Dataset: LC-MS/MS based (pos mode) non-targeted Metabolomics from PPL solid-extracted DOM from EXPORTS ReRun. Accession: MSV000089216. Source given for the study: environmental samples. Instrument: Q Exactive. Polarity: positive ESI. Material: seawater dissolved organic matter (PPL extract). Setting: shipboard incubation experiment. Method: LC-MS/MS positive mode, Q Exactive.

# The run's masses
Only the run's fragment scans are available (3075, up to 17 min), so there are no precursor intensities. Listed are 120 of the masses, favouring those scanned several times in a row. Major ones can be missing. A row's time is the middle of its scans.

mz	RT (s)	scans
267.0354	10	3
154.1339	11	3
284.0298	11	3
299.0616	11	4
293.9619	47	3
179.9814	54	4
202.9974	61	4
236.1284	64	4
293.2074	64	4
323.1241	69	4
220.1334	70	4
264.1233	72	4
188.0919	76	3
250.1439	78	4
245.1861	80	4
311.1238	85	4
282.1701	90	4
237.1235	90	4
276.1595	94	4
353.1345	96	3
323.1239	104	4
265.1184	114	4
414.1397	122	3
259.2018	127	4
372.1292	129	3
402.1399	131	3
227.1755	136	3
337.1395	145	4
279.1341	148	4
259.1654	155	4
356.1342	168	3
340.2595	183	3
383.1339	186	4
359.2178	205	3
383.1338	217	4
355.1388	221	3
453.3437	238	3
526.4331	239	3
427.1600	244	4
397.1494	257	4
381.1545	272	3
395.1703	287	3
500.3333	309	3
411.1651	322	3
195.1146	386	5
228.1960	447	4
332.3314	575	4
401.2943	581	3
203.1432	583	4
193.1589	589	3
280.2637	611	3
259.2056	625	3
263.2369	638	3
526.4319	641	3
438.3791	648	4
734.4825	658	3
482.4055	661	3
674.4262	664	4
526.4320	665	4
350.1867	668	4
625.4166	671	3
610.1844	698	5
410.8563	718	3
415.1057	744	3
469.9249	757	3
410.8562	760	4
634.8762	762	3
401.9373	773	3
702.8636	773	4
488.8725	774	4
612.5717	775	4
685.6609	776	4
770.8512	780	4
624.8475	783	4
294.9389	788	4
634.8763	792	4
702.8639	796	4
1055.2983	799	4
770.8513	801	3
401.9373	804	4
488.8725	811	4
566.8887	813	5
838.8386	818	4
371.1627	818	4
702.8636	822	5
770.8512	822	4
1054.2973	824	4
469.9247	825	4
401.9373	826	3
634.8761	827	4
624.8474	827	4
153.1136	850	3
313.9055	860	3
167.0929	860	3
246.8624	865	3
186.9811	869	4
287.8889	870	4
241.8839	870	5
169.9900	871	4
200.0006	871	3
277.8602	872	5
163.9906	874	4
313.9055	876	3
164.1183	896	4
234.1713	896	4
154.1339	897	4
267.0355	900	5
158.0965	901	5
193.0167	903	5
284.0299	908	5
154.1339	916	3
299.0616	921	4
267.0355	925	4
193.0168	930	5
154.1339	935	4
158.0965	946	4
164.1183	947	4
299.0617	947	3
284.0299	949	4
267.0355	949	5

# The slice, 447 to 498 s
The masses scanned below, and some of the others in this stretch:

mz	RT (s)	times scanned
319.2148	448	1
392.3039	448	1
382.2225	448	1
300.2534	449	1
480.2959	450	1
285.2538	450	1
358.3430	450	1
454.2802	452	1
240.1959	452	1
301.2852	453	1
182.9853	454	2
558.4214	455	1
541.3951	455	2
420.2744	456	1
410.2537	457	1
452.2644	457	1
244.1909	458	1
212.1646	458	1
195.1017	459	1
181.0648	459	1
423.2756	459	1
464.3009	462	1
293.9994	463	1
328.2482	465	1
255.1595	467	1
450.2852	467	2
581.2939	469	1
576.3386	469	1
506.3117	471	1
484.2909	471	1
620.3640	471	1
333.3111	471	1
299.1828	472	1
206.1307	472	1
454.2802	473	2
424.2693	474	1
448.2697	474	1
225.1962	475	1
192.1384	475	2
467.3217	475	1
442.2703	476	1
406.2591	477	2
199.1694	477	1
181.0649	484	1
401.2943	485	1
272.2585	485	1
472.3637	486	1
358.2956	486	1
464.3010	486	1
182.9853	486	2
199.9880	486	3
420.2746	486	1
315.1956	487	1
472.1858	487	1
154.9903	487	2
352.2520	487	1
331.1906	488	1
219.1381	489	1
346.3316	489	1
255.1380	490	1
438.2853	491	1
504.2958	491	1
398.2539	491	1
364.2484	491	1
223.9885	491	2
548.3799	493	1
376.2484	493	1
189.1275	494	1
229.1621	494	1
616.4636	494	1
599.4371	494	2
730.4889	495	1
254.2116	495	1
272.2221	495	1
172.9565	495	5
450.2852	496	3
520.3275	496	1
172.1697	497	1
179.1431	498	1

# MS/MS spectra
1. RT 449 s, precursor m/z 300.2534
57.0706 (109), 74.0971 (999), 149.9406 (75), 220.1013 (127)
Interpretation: Ion formula C17H34NO3+; adduct and structure open.
Peak formulas, by exact mass:
- 57.0706 C4H9+
- 74.0971 C4H12N+

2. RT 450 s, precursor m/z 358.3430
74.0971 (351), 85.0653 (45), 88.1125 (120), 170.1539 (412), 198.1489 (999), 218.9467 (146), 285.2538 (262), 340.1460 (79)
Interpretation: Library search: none. Formula: undetermined. Fragments with one fitting formula: 88.1125 C5H14N+, 74.0971 C4H12N+.

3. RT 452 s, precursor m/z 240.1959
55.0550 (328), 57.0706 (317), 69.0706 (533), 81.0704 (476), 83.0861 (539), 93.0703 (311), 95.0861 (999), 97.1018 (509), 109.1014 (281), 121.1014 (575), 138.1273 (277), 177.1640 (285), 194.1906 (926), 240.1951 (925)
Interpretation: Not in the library, but it fragments like Azacyclotridecan-2-one (O=C1CCCCCCCCCCCN1) offset by +42.0106 = +C2H2O. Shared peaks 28, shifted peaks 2. Likely C14H25NO2, observed as [M+H]+. Treat the relationship as a lead only.
Peak formulas, by exact mass:
- 55.0550 C4H7+
- 57.0706 C4H9+
- 69.0706 C5H9+
- 81.0704 C6H9+
- 83.0861 C6H11+
- 93.0703 C7H9+
- 95.0861 C7H11+
- 97.1018 C7H13+
- 109.1014 C8H13+
- 121.1014 C9H13+
- 138.1273 C9H16N+
- 240.1951 precursor

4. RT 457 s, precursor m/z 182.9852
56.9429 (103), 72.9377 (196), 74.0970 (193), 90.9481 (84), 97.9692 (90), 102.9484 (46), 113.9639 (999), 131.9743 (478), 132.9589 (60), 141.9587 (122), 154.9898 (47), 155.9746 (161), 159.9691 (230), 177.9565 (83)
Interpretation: Reads as inorganic or metal-containing ion.

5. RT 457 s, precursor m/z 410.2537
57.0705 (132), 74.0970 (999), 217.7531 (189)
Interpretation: Ion formula C22H36NO6+; adduct and structure open. This scan alone may not settle the call.
Peak formulas, by exact mass:
- 57.0705 C4H9+
- 74.0970 C4H12N+

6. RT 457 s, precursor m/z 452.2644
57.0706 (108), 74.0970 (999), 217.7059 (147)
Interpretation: Tentative composition C24H38NO7+.
Peak formulas, by exact mass:
- 57.0706 C4H9+
- 74.0970 C4H12N+

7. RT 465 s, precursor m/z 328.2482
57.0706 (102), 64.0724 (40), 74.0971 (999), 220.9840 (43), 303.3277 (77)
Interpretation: Ion formula C18H34NO4+; adduct and structure open.
Peak formulas, by exact mass:
- 57.0706 C4H9+
- 74.0971 C4H12N+

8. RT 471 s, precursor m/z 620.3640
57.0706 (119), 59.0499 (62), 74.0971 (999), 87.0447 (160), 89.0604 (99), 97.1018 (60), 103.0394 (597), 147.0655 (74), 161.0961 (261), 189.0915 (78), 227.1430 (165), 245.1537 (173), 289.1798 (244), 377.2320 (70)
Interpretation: Ion formula C30H54NO12+; adduct and structure open.
Peak formulas, by exact mass:
- 57.0706 C4H9+
- 59.0499 C3H7O+
- 87.0447 C4H7O2+
- 89.0604 C4H9O2+
- 97.1018 C7H13+
- 103.0394 C4H7O3+
- 147.0655 C6H11O4+
- 161.0961 C11H13O+
- 189.0915 C12H13O2+
- 227.1430 C16H19O+
- 245.1537 C16H21O2+
- 289.1798 C18H25O3+

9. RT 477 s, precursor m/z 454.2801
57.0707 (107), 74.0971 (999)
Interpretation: Tentative composition C24H40NO7+. This scan alone may not settle the call.
Peak formulas, by exact mass:
- 57.0707 C4H9+
- 74.0971 C4H12N+

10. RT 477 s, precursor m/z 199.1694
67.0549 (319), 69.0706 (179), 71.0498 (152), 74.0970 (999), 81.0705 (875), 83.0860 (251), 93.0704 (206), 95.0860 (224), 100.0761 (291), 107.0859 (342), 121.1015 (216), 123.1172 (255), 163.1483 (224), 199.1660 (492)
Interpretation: Ion C12H23O2+, likely [M+H]+ of C12H22O2; structure open.
Peak formulas, by exact mass:
- 67.0549 C5H7+
- 69.0706 C5H9+
- 71.0498 C4H7O+
- 81.0705 C6H9+
- 83.0860 C6H11+
- 93.0704 C7H9+
- 95.0860 C7H11+
- 107.0859 C8H11+
- 121.1015 C9H13+
- 123.1172 C9H15+
- 163.1483 C12H19+

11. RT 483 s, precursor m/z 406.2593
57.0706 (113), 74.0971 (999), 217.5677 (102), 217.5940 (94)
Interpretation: Tentative composition C23H36NO5+.
Peak formulas, by exact mass:
- 57.0706 C4H9+
- 74.0971 C4H12N+

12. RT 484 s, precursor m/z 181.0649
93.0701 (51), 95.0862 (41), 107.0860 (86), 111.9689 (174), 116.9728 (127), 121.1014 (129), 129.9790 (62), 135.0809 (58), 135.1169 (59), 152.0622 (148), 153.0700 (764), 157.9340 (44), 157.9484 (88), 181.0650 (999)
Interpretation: Ion formula C13H9O+; adduct and structure open. This scan alone may not settle the call.
Candidates, with the chance of each:
- Fluorenone, O=C1c2ccccc2-c2ccccc21 as [M+H]+ (0.22)
- 2-phenylbenzoic acid, O=C(O)c1ccccc1-c1ccccc1 as [M+H-H2O]+ (0.03)
- something else (0.75)
Peak formulas, by exact mass:
- 152.0622 C12H8+•
- 153.0700 C12H9+
- 181.0650 precursor

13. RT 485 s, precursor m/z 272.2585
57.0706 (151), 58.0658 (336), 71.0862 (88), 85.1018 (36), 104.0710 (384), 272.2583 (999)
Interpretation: [M+H]+ of C16H33NO2; probably 2-(Dodecyldimethylammonio)acetate, CCCCCCCCCCCC[N+](C)(C)CC(=O)[O-] or a near isomer.
Peak formulas, by exact mass:
- 57.0706 C4H9+
- 58.0658 C3H8N+
- 71.0862 C5H11+
- 85.1018 C6H13+
- 104.0710 C4H10NO2+
- 272.2583 precursor

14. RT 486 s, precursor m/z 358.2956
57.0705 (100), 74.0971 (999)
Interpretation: Ion formula C20H40NO4+; adduct and structure open.
Peak formulas, by exact mass:
- 57.0705 C4H9+
- 74.0971 C4H12N+

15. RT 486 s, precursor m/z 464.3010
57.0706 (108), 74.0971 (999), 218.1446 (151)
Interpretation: Tentative composition C26H42NO6+. This scan alone may not settle the call.
Peak formulas, by exact mass:
- 57.0706 C4H9+

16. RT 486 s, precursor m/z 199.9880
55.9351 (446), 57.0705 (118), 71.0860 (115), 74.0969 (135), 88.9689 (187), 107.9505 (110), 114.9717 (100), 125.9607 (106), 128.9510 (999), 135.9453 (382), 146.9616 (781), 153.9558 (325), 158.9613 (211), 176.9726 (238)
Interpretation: Reads as inorganic or metal-containing ion.

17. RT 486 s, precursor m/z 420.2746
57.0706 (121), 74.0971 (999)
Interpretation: Tentative composition C24H38NO5+. This ion alone may not settle the call.
Peak formulas, by exact mass:
- 57.0706 C4H9+
- 74.0971 C4H12N+

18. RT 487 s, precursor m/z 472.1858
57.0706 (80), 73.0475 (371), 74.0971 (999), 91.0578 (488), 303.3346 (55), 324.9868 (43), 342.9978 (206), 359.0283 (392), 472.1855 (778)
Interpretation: Reads as metal adduct ion.

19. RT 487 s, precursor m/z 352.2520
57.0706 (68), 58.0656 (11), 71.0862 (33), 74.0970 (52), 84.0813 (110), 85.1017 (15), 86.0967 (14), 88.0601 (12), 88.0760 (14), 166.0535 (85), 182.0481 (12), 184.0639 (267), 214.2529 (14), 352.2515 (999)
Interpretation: Ion formula C17H38NO4S+; adduct and structure open.
Peak formulas, by exact mass:
- 57.0706 C4H9+
- 58.0656 C3H8N+
- 71.0862 C5H11+
- 74.0970 C4H12N+
- 84.0813 C5H10N+
- 85.1017 C6H13+
- 86.0967 C5H12N+
- 88.0760 C4H10NO+
- 166.0535 C5H12NO3S+
- 182.0481 C5H12NO4S+
- 184.0639 C5H14NO4S+
- 214.2529 C14H32N+
- 352.2515 precursor

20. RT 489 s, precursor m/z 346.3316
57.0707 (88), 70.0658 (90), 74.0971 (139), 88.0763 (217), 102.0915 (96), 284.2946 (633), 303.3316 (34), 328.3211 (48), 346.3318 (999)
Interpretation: Ion formula C20H44NO3+; adduct and structure open.

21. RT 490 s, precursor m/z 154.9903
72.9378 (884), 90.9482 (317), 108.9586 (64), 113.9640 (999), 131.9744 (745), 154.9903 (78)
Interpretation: Reads as inorganic or metal-containing ion.

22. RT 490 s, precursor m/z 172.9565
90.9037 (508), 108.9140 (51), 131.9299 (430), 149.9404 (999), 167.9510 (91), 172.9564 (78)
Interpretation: Reads as inorganic or metal-containing ion.

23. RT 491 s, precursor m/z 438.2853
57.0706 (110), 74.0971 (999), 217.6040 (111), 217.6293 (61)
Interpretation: Tentative composition C24H40NO6+. This scan alone may not settle the call.
Peak formulas, by exact mass:
- 57.0706 C4H9+
- 74.0971 C4H12N+

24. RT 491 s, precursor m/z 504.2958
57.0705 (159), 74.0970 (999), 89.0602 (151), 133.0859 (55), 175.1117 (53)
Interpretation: Tentative composition C28H42NO7+. This ion alone may not settle the call.
Peak formulas, by exact mass:
- 57.0705 C4H9+
- 74.0970 C4H12N+
- 175.1117 C12H15O+

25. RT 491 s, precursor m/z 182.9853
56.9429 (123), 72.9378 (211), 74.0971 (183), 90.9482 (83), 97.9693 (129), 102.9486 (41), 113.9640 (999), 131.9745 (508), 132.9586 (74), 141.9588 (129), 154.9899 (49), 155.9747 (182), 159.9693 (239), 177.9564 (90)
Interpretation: Reads as inorganic or metal-containing ion.

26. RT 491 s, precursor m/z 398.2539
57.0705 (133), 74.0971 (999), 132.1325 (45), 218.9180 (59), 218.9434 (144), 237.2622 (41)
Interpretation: Tentative composition C21H36NO6+.
Peak formulas, by exact mass:
- 57.0705 C4H9+
- 74.0971 C4H12N+

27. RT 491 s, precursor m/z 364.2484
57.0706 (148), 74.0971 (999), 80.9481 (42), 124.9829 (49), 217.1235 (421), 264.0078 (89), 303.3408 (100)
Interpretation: Ion formula C21H34NO4+; adduct and structure open.
Peak formulas, by exact mass:
- 57.0706 C4H9+
- 74.0971 C4H12N+
- 217.1235 C14H17O2+

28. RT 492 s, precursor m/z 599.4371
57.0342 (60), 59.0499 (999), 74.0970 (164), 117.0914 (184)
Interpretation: [M+H]+ of C30H62O11; probably PPG (10), CC(O)COC(C)COC(C)COC(C)COC(C)COC(C)COC(C)COC(C)COC(C)COC(C)CO or a near isomer.
Candidates for C30H62O11 [M+H]+, with the chance of each:
- PPG (10), CC(O)COC(C)COC(C)COC(C)COC(C)COC(C)COC(C)COC(C)COC(C)COC(C)CO (0.45)
- CC(O)COC(C)COC(C)COC(C)COC(C)COCC(C)OCC(C)OCC(C)OCC(C)OCC(C)O (0.11)
- something else (0.44)
Peak formulas, by exact mass:
- 57.0342 C3H5O+
- 59.0499 C3H7O+
- 117.0914 C6H13O2+

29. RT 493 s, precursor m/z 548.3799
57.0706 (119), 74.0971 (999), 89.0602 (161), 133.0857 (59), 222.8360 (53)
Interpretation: Tentative composition C28H54NO9+. Likely class: Benzene and substituted derivatives.
Peak formulas, by exact mass:
- 57.0706 C4H9+
- 89.0602 C4H9O2+
- 133.0857 C6H13O3+

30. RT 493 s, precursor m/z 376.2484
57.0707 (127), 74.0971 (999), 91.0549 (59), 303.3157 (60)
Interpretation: Ion formula C22H34NO4+; adduct and structure open.
Peak formulas, by exact mass:
- 57.0707 C4H9+
- 74.0971 C4H12N+
- 91.0549 C7H7+

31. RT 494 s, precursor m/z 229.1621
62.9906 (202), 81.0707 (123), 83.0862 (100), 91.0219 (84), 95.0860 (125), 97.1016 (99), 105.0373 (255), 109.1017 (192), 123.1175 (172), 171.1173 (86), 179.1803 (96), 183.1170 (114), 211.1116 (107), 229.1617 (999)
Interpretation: Tentative composition C13H25OS+.
Peak formulas, by exact mass:
- 62.9906 CH3OS+
- 81.0707 C6H9+
- 83.0862 C6H11+
- 91.0219 C3H7OS+
- 95.0860 C7H11+
- 97.1016 C7H13+
- 105.0373 C4H9OS+
- 109.1017 C8H13+
- 123.1175 C9H15+
- 179.1803 C13H23+
- 229.1617 precursor

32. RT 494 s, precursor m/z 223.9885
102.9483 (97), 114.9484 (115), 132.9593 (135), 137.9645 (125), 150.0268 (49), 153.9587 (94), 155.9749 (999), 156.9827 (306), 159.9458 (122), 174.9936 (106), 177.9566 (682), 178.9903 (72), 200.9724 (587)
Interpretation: Reads as inorganic or metal-containing ion.

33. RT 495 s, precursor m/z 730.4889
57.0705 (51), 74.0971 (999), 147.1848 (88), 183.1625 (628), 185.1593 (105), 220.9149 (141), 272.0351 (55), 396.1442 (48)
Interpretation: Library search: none. Ranked ion formulas (unconfirmed): C42H68NO9+, score 0.55. Top candidate: [M+H]+ of C42H67NO9. If C42H68NO9+: assigned product ions: 74.0971 C4H12N+, 57.0705 C4H9+.

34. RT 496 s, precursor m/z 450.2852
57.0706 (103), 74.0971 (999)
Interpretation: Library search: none. Ranked ion formulas (unconfirmed): C25H40NO6+, score 0.38. Fragments with one fitting formula: 74.0971 C4H12N+.

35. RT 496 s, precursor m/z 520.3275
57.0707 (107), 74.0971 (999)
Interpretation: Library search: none. Ranked ion formulas (unconfirmed): C29H46NO7+, score 0.42. Fragments with one fitting formula: 74.0971 C4H12N+.

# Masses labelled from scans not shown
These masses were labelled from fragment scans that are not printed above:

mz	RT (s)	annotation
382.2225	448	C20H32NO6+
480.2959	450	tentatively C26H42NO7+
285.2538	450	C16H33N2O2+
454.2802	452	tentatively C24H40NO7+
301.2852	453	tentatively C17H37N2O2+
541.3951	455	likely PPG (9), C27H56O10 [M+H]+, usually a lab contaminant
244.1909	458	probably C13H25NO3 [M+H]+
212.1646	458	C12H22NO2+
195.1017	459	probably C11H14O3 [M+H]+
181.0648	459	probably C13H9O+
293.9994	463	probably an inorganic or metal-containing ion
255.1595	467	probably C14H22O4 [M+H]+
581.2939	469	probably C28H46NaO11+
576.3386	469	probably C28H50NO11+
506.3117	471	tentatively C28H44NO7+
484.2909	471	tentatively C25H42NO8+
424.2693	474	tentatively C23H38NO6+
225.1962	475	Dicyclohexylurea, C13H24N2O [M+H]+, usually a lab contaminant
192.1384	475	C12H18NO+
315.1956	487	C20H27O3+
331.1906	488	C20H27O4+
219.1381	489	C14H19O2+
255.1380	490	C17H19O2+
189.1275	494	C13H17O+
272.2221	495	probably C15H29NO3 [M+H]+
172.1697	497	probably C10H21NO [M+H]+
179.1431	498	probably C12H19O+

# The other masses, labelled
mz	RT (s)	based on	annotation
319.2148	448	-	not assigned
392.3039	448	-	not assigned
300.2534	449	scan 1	C17H34NO3+
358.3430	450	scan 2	not assigned
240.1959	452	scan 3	probably C14H25NO2 [M+H]+
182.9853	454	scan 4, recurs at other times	probably an inorganic or metal-containing ion (perhaps background, or a peak's tail)
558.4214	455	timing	probably [M+NH4]+ of the molecule that gives 541.3951 (likely PPG (9)), usually a lab contaminant
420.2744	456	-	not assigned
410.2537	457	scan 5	probably C22H36NO6+
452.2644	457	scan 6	tentatively C24H38NO7+
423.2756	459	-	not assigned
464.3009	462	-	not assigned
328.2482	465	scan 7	C18H34NO4+
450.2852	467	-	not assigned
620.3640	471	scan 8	C30H54NO12+
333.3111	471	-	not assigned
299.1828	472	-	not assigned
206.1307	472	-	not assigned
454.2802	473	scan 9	tentatively C24H40NO7+
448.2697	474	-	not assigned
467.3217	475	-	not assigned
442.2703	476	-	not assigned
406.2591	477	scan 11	tentatively C23H36NO5+
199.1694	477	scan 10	probably C12H22O2 [M+H]+
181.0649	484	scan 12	probably C13H9O+
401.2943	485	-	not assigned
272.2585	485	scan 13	likely 2-(Dodecyldimethylammonio)acetate or an isomer, C16H33NO2 [M+H]+, usually a lab contaminant
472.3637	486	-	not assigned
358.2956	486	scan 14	C20H40NO4+
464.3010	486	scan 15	tentatively C26H42NO6+
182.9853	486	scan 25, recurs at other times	probably an inorganic or metal-containing ion (perhaps background, or a peak's tail)
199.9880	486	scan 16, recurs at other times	probably an inorganic or metal-containing ion (perhaps background, or a peak's tail)
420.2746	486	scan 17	tentatively C24H38NO5+
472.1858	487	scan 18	probably a metal adduct ion
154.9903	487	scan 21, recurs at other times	probably an inorganic or metal-containing ion (perhaps background, or a peak's tail)
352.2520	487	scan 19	C17H38NO4S+
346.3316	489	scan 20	probably C20H44NO3+
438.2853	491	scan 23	tentatively C24H40NO6+
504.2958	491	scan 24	tentatively C28H42NO7+
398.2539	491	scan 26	tentatively C21H36NO6+
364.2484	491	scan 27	C21H34NO4+
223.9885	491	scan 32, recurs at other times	probably an inorganic or metal-containing ion (perhaps background, or a peak's tail)
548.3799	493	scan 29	tentatively C28H54NO9+
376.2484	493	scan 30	C22H34NO4+
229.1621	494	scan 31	tentatively C13H25OS+
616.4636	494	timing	probably [M+NH4]+ of the molecule that gives 599.4371 (likely PPG (10) or an isomer), usually a lab contaminant
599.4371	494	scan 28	likely PPG (10) or an isomer, C30H62O11 [M+H]+, usually a lab contaminant
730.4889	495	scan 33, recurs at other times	not assigned (perhaps background, or a peak's tail)
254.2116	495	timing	probably [M+H-H2O]+ of the molecule that gives 272.2221 (C15H29NO3)
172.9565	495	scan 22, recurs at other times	probably an inorganic or metal-containing ion (perhaps background, or a peak's tail)
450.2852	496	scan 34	not assigned
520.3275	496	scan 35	not assigned

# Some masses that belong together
- At 455 s, 2 masses probably come from one molecule, likely PPG (9) (C27H56O10), usually a lab contaminant: 541.3951 [M+H]+ and 558.4214 [M+NH4]+.
- At 494 s, 2 masses probably come from one molecule, likely PPG (10) or an isomer (C30H62O11), usually a lab contaminant: 599.4371 [M+H]+ and 616.4636 [M+NH4]+.
- At 495 s, 2 masses probably come from one molecule, C15H29NO3: 272.2221 [M+H]+ and 254.2116 [M+H-H2O]+.